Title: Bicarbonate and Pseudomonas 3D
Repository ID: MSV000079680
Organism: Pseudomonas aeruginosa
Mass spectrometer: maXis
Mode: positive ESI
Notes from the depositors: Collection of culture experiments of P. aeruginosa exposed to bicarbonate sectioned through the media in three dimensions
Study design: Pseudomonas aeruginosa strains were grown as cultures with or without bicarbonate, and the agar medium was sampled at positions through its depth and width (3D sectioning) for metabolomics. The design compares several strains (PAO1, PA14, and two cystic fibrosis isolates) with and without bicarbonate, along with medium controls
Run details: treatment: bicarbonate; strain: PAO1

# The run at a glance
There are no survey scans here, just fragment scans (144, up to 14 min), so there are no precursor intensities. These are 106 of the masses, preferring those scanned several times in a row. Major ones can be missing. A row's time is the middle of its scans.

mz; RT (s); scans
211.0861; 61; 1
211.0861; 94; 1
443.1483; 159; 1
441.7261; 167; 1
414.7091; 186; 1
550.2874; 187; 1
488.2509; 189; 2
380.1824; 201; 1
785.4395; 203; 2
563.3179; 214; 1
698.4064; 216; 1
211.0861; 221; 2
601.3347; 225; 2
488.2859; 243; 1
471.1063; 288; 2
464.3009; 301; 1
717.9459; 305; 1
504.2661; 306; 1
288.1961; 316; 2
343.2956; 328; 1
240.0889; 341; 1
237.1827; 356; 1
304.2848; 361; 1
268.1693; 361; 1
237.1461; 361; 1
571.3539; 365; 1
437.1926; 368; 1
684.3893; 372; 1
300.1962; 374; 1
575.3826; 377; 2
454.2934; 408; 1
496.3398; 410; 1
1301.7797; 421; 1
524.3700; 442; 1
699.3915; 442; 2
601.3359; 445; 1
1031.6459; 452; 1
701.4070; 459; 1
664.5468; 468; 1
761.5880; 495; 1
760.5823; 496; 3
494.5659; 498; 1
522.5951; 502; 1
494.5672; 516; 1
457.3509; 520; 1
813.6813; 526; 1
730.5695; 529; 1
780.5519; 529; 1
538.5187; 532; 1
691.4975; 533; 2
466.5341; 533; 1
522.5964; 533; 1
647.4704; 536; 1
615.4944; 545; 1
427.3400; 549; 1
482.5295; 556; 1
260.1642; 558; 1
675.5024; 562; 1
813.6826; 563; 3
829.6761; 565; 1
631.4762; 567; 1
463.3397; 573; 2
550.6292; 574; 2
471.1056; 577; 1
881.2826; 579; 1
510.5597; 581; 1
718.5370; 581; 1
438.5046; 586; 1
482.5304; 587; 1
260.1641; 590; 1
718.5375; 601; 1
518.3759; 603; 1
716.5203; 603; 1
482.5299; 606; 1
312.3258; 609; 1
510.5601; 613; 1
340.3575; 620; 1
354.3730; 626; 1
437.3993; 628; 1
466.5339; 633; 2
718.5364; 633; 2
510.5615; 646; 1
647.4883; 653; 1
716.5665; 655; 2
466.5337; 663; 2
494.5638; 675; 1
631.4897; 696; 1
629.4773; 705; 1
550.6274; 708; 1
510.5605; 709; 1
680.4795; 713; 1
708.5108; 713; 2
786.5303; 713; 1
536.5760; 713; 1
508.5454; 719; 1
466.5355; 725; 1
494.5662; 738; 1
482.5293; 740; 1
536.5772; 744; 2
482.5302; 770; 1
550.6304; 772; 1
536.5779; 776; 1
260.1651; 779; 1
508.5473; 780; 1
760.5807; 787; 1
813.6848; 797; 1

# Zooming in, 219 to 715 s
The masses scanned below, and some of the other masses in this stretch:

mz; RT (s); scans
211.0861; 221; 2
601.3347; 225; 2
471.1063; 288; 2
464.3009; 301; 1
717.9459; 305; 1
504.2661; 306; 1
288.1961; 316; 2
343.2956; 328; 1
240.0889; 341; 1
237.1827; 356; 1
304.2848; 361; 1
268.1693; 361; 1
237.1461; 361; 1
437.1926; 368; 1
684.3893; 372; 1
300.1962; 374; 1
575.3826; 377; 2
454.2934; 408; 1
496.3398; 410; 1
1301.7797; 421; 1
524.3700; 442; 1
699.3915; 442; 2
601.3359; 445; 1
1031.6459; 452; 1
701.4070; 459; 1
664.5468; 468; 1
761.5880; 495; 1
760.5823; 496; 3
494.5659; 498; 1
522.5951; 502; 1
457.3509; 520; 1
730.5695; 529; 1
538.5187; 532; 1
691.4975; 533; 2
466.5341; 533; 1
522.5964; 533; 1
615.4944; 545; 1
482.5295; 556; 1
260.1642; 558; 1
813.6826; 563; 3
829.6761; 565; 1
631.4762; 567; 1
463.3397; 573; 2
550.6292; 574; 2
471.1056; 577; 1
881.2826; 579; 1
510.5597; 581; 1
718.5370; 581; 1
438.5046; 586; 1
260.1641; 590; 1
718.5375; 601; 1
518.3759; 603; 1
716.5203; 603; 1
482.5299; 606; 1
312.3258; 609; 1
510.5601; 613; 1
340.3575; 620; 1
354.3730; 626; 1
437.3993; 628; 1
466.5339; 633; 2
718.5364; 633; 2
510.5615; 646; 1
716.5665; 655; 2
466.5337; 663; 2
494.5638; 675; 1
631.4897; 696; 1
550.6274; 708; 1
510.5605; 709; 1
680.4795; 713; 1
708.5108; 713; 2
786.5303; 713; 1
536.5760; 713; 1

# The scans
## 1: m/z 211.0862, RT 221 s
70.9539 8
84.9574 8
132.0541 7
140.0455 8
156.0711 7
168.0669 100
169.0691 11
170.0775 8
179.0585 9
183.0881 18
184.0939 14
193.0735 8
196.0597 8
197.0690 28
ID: C13H11N2O+; most likely C13H10N2O as [M+H]+. No structure assigned.
Structure candidates, most likely first:
  0.24 Pyocyanin, C[n+]1c2ccccc2nc2c([O-])cccc21 as [M+H]+
  0.11 1-Methoxyphenazine, COc1cccc2nc3ccccc3nc12 as [M+H]+
  0.04 C[n+]1c2ccccc2nc2cc(O)ccc21 as [M]+
  0.61 something else
Peak assignments:
  168.0669: C11H8N2+•

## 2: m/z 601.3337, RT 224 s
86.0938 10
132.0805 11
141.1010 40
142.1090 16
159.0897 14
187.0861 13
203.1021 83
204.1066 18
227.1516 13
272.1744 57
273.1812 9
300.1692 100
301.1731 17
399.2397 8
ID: C30H45N6O7+; most likely C30H44N6O7 as [M+H]+. No structure assigned.
Structure candidates for C30H44N6O7 [M+H]+, most likely first:
  0.15 CC(C)CC(N)C(=O)NC(Cc1c[nH]c2ccccc12)C(=O)NC(C(=O)N1CCCC1C(=O)NC(CO)C(=O)O)C(C)C (in silico)
  0.05 CCC(C)C(N)C(=O)NC(Cc1c[nH]c2ccccc12)C(=O)NC(C(=O)N1CCCC1C(=O)NC(CO)C(=O)O)C(C)C (in silico)
  0.80 something else
Peak assignments:
  132.0805: C9H10N+
  142.1090: C5H12N5+
  187.0861: C11H11N2O+
  272.1744: C16H22N3O+
  300.1692: C17H22N3O2+

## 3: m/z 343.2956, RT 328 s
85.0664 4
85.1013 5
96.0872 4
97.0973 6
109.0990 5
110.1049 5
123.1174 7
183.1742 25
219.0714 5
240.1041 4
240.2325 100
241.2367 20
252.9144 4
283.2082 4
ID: Ion formula C19H39N2O3+; adduct and structure open. Likely class: Carboxylic acids and derivatives.
Peak assignments:
  85.1013: C6H13+
  123.1174: C9H15+
  183.1742: C12H23O+
  240.2325: C15H30NO+

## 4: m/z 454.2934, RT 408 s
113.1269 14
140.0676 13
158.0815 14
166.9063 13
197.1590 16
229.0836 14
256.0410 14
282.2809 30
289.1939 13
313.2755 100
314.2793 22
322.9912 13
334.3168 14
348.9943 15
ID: Level 3: LPE 16:0 | C21H44NO7P | [M+H]+.
Peak assignments:
  158.0815: C7H12NO3+
  229.0836: C7H18O6P+
  282.2809: C18H36NO+
  289.1939: C15H30O3P+
  313.2755: C19H37O3+

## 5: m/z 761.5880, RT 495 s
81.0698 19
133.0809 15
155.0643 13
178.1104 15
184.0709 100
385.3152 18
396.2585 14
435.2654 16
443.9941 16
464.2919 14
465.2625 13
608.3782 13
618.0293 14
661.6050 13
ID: Ion formula probably C42H83NO8P+. The selected precursor is its M+1 isotope peak.

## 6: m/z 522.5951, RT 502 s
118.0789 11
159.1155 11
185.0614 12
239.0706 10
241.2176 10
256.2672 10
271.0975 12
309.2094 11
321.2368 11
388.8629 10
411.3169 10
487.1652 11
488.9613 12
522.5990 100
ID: Ion formula probably C36H76N+. This scan alone may not settle the call.

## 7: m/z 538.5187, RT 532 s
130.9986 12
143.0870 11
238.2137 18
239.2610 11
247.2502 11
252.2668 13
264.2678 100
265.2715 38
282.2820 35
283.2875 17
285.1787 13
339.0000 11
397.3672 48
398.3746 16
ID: C34H68NO3+; most likely C34H67NO3 as [M+H]+. No structure assigned. Likely class: Sphingolipids.
Peak assignments:
  252.2668: C17H34N+
  264.2678: C18H34N+
  397.3672: C25H49O3+

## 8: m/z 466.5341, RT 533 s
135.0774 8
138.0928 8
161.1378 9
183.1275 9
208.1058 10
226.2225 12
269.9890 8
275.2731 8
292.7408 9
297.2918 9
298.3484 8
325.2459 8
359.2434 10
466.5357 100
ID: Ion formula probably C32H68N+.

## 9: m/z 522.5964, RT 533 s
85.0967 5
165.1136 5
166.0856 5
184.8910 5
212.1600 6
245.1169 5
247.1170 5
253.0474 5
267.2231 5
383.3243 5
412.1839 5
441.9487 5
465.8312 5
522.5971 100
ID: Ion formula probably C36H76N+.

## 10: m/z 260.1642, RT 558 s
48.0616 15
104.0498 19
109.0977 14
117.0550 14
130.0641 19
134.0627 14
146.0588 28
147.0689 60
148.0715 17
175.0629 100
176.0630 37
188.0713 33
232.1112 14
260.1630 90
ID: [M+H]+ of C16H21NO2; a weak lead is 2-heptyl-3-hydroxy-4(1H)-Quinolone, CCCCCCCc1nc2ccccc2c(O)c1O or something close to it.

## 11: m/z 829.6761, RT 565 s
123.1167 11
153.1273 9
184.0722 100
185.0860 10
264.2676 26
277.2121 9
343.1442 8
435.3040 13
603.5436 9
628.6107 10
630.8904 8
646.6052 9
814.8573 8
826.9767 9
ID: Ion formula probably C47H94N2O7P+.
Peak assignments:
  123.1167: C9H15+
  153.1273: C10H17O+
  184.0722: C5H15NO4P+
  264.2676: C18H34N+
  277.2121: C13H29N2O4+

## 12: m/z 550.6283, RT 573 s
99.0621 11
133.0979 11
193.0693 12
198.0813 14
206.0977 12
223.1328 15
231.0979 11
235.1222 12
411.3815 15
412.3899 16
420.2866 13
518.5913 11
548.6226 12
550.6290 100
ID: Ion formula probably C38H80N+. Some main peaks are unassigned, so the spectrum may be mixed.

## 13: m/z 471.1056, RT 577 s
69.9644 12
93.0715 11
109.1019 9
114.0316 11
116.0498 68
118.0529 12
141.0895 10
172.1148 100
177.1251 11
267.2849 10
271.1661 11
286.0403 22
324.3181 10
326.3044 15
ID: Small ions: 116.0498 C8H6N+, 109.1019 C8H13+. Tentative formulas, best first: C19H23N2O10S+, score 0.09. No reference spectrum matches.

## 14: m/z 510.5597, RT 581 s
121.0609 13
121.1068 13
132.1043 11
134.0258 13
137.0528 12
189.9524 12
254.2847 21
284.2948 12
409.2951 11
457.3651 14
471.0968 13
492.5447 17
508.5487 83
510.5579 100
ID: Ion formula probably C34H72NO+. This scan alone may not settle the call.

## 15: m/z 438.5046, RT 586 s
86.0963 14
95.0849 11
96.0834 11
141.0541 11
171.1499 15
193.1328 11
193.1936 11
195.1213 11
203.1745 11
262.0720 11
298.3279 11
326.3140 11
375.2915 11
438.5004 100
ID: Ion formula probably C30H64N+. This scan alone may not settle the call. Some main peaks are unassigned, so the spectrum may be mixed.

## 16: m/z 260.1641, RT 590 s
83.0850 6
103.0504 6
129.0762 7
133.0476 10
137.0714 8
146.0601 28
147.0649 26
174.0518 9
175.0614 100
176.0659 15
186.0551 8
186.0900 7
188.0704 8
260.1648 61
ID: Likely 2-heptyl-3-hydroxy-4(1H)-Quinolone, CCCCCCCc1nc2ccccc2c(O)c1O or a close isomer (C16H21NO2, [M+H]+). Likely class: Quinolines and derivatives.
Structure candidates for C16H21NO2 [M+H]+, most likely first:
  0.43 2-heptyl-3-hydroxy-4(1H)-Quinolone, CCCCCCCc1nc2ccccc2c(O)c1O
  0.57 something else
Peak assignments:
  83.0850: C6H11+
  146.0601: C9H8NO+
  175.0614: C10H9NO2+•
  186.0900: C12H12NO+
  188.0704: C11H10NO2+
  260.1648: C16H22NO2+ precursor

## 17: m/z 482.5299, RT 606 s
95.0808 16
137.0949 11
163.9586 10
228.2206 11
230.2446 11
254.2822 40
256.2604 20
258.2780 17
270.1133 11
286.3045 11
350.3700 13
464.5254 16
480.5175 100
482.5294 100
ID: Ion formula probably C32H68NO+. This scan alone may not settle the call.

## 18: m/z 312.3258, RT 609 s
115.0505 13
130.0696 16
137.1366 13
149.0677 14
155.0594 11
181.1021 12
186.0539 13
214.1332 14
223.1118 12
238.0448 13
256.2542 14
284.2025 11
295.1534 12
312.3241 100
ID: Ion formula probably C20H42NO+. This scan alone may not settle the call. Some main peaks are unassigned, so the spectrum may be mixed.

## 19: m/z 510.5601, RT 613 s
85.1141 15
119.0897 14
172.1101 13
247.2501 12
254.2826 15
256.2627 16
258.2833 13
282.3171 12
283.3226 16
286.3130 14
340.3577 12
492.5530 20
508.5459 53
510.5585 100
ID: Ion formula probably C34H72NO+.

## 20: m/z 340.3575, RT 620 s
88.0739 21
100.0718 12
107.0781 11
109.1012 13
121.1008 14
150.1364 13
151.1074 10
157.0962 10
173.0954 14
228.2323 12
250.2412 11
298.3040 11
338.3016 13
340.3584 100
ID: Ion formula probably C22H46NO+. This scan alone may not settle the call.

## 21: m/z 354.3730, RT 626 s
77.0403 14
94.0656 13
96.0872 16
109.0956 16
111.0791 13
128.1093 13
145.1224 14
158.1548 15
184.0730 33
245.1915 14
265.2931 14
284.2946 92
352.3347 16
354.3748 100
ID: Small ions: 158.1548 C9H20NO+, 94.0656 C6H8N+. No formula scored well. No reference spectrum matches.

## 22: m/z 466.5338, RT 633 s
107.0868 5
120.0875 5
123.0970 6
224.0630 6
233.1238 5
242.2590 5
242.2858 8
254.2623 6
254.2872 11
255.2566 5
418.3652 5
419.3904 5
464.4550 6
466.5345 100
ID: Ion formula probably C32H68N+.

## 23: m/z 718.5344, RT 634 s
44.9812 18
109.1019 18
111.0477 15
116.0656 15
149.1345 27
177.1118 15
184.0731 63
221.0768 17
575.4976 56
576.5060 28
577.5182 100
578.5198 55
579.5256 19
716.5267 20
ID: Ion formula probably C39H77NO8P+. Likely class: Glycerophospholipids.
Peak assignments:
  109.1019: C8H13+
  184.0731: C5H15NO4P+
  576.5060: C33H71NO4P+
  577.5182: C37H69O4+

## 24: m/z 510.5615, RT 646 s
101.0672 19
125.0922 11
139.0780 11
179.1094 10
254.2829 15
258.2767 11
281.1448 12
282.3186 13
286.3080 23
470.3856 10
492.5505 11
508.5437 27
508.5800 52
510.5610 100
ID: Ion formula probably C34H72NO+.

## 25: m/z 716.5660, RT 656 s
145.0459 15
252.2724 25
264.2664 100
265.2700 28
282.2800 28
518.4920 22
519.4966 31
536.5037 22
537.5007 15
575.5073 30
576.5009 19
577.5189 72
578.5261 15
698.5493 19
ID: Tentatively the lipid HexCer 34:1;O3 (C40H77NO9, [M+H]+).
Peak assignments:
  264.2664: C18H34N+
  282.2800: C18H36NO+
  518.4920: C34H64NO2+
  536.5037: C34H66NO3+
  537.5007: C38H65O+
  577.5189: C37H69O4+

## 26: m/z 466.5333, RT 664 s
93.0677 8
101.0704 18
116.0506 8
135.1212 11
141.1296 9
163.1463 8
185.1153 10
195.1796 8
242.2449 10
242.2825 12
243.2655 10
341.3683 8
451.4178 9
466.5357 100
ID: Ion formula probably C32H68N+.

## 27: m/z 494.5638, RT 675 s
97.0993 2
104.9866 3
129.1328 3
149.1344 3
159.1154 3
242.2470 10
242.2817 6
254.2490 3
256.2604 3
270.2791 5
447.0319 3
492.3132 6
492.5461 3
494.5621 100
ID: Ion formula probably C34H72N+. This scan alone may not settle the call.

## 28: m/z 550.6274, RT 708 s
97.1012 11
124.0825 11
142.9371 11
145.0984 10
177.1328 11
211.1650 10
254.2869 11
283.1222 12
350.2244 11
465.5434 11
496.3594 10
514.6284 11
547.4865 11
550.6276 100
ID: Ion formula probably C38H80N+. This scan alone may not settle the call.

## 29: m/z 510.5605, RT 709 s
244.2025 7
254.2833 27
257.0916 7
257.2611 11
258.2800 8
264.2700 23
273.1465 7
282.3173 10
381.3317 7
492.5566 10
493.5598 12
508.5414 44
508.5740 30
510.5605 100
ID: Ion formula probably C34H72NO+.

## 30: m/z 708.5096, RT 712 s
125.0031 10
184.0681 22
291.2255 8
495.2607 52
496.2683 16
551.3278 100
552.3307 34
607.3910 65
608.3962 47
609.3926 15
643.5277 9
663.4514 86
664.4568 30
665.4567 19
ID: Neutral losses: C2H7N to 663.4514. No formula scored well. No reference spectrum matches.

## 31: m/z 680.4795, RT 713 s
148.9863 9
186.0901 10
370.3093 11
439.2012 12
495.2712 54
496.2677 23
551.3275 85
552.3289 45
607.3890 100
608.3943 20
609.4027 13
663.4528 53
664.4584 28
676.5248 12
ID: [M+NH4]+ of C42H63O4P, probably Tris(2,4-di-tert-butylphenyl)phosphate, CC(C)(C)c1ccc(OP(=O)(Oc2ccc(C(C)(C)C)cc2C(C)(C)C)Oc2ccc(C(C)(C)C)cc2C(C)(C)C)c(C(C)(C)C)c1.
Structure candidates for C42H63O4P [M+NH4]+, most likely first:
  0.82 Tris(2,4-di-tert-butylphenyl)phosphate, CC(C)(C)c1ccc(OP(=O)(Oc2ccc(C(C)(C)C)cc2C(C)(C)C)Oc2ccc(C(C)(C)C)cc2C(C)(C)C)c(C(C)(C)C)c1
  0.18 something else
Peak assignments:
  370.3093: C25H40NO+
  439.2012: C26H32O4P+
  551.3275: C34H48O4P+
  607.3890: C38H56O4P+
  609.4027: C38H58O4P+
  663.4528: C42H64O4P+
  664.4584: C42H65O4P+•

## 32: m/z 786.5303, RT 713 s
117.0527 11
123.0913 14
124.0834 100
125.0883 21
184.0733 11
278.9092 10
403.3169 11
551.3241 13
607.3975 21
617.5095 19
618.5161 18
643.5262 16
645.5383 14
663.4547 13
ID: Ion formula probably C42H77NO10P+. Some main peaks are unassigned, so the spectrum may be mixed.

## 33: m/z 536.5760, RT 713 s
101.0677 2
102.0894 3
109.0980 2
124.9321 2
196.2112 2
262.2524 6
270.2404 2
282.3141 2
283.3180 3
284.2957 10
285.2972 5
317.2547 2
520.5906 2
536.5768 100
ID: Ion formula probably C36H74NO+.

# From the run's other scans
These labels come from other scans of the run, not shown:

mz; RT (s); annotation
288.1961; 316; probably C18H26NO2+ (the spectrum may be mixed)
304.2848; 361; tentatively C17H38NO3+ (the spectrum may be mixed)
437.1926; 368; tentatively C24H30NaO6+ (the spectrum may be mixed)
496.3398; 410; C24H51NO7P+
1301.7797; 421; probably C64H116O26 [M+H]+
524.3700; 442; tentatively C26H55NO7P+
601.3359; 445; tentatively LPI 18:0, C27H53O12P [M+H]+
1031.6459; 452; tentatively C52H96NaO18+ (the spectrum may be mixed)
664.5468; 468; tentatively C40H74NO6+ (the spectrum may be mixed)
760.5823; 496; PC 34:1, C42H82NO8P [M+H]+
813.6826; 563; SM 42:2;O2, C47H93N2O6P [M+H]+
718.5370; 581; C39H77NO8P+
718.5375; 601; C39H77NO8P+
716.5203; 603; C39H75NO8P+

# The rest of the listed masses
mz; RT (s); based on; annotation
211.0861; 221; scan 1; probably C13H10N2O [M+H]+
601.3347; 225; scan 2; probably C30H44N6O7 [M+H]+
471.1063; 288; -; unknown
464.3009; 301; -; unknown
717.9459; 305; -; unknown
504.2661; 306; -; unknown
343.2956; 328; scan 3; C19H39N2O3+
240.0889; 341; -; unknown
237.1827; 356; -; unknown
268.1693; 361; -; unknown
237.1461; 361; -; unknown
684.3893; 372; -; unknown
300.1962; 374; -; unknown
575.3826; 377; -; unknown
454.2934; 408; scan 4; LPE 16:0, C21H44NO7P [M+H]+
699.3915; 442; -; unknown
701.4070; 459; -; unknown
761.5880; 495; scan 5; perhaps an isotope peak of C42H83NO8P+
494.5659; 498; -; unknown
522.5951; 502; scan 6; tentatively C36H76N+
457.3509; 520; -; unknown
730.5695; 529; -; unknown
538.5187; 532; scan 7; probably C34H67NO3 [M+H]+
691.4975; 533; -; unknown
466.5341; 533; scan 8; tentatively C32H68N+
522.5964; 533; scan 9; tentatively C36H76N+
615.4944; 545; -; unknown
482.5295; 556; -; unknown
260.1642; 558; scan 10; tentatively 2-heptyl-3-hydroxy-4(1H)-Quinolone or an isomer, C16H21NO2 [M+H]+
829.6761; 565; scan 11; tentatively C47H94N2O7P+
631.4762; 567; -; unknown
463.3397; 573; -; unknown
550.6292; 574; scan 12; tentatively C38H80N+ (the spectrum may be mixed)
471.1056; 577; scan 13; unknown
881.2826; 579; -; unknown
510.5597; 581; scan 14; tentatively C34H72NO+
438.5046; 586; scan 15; tentatively C30H64N+ (the spectrum may be mixed)
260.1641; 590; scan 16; likely 2-heptyl-3-hydroxy-4(1H)-Quinolone or an isomer, C16H21NO2 [M+H]+
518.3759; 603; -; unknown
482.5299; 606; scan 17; tentatively C32H68NO+
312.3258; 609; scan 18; tentatively C20H42NO+ (the spectrum may be mixed)
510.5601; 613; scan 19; tentatively C34H72NO+
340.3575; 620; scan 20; tentatively C22H46NO+
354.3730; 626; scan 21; unknown
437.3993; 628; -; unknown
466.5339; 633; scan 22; tentatively C32H68N+
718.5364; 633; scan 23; tentatively C39H77NO8P+
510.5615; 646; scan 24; tentatively C34H72NO+
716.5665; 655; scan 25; tentatively HexCer 34:1;O3, C40H77NO9 [M+H]+
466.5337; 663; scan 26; tentatively C32H68N+
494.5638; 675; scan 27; tentatively C34H72N+
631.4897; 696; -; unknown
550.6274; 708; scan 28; tentatively C38H80N+
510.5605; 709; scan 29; tentatively C34H72NO+
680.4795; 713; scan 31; likely Tris(2,4-di-tert-butylphenyl)phosphate, C42H63O4P [M+NH4]+, usually a lab contaminant
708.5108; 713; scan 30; unknown
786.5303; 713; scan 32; tentatively C42H77NO10P+ (the spectrum may be mixed)
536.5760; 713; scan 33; tentatively C36H74NO+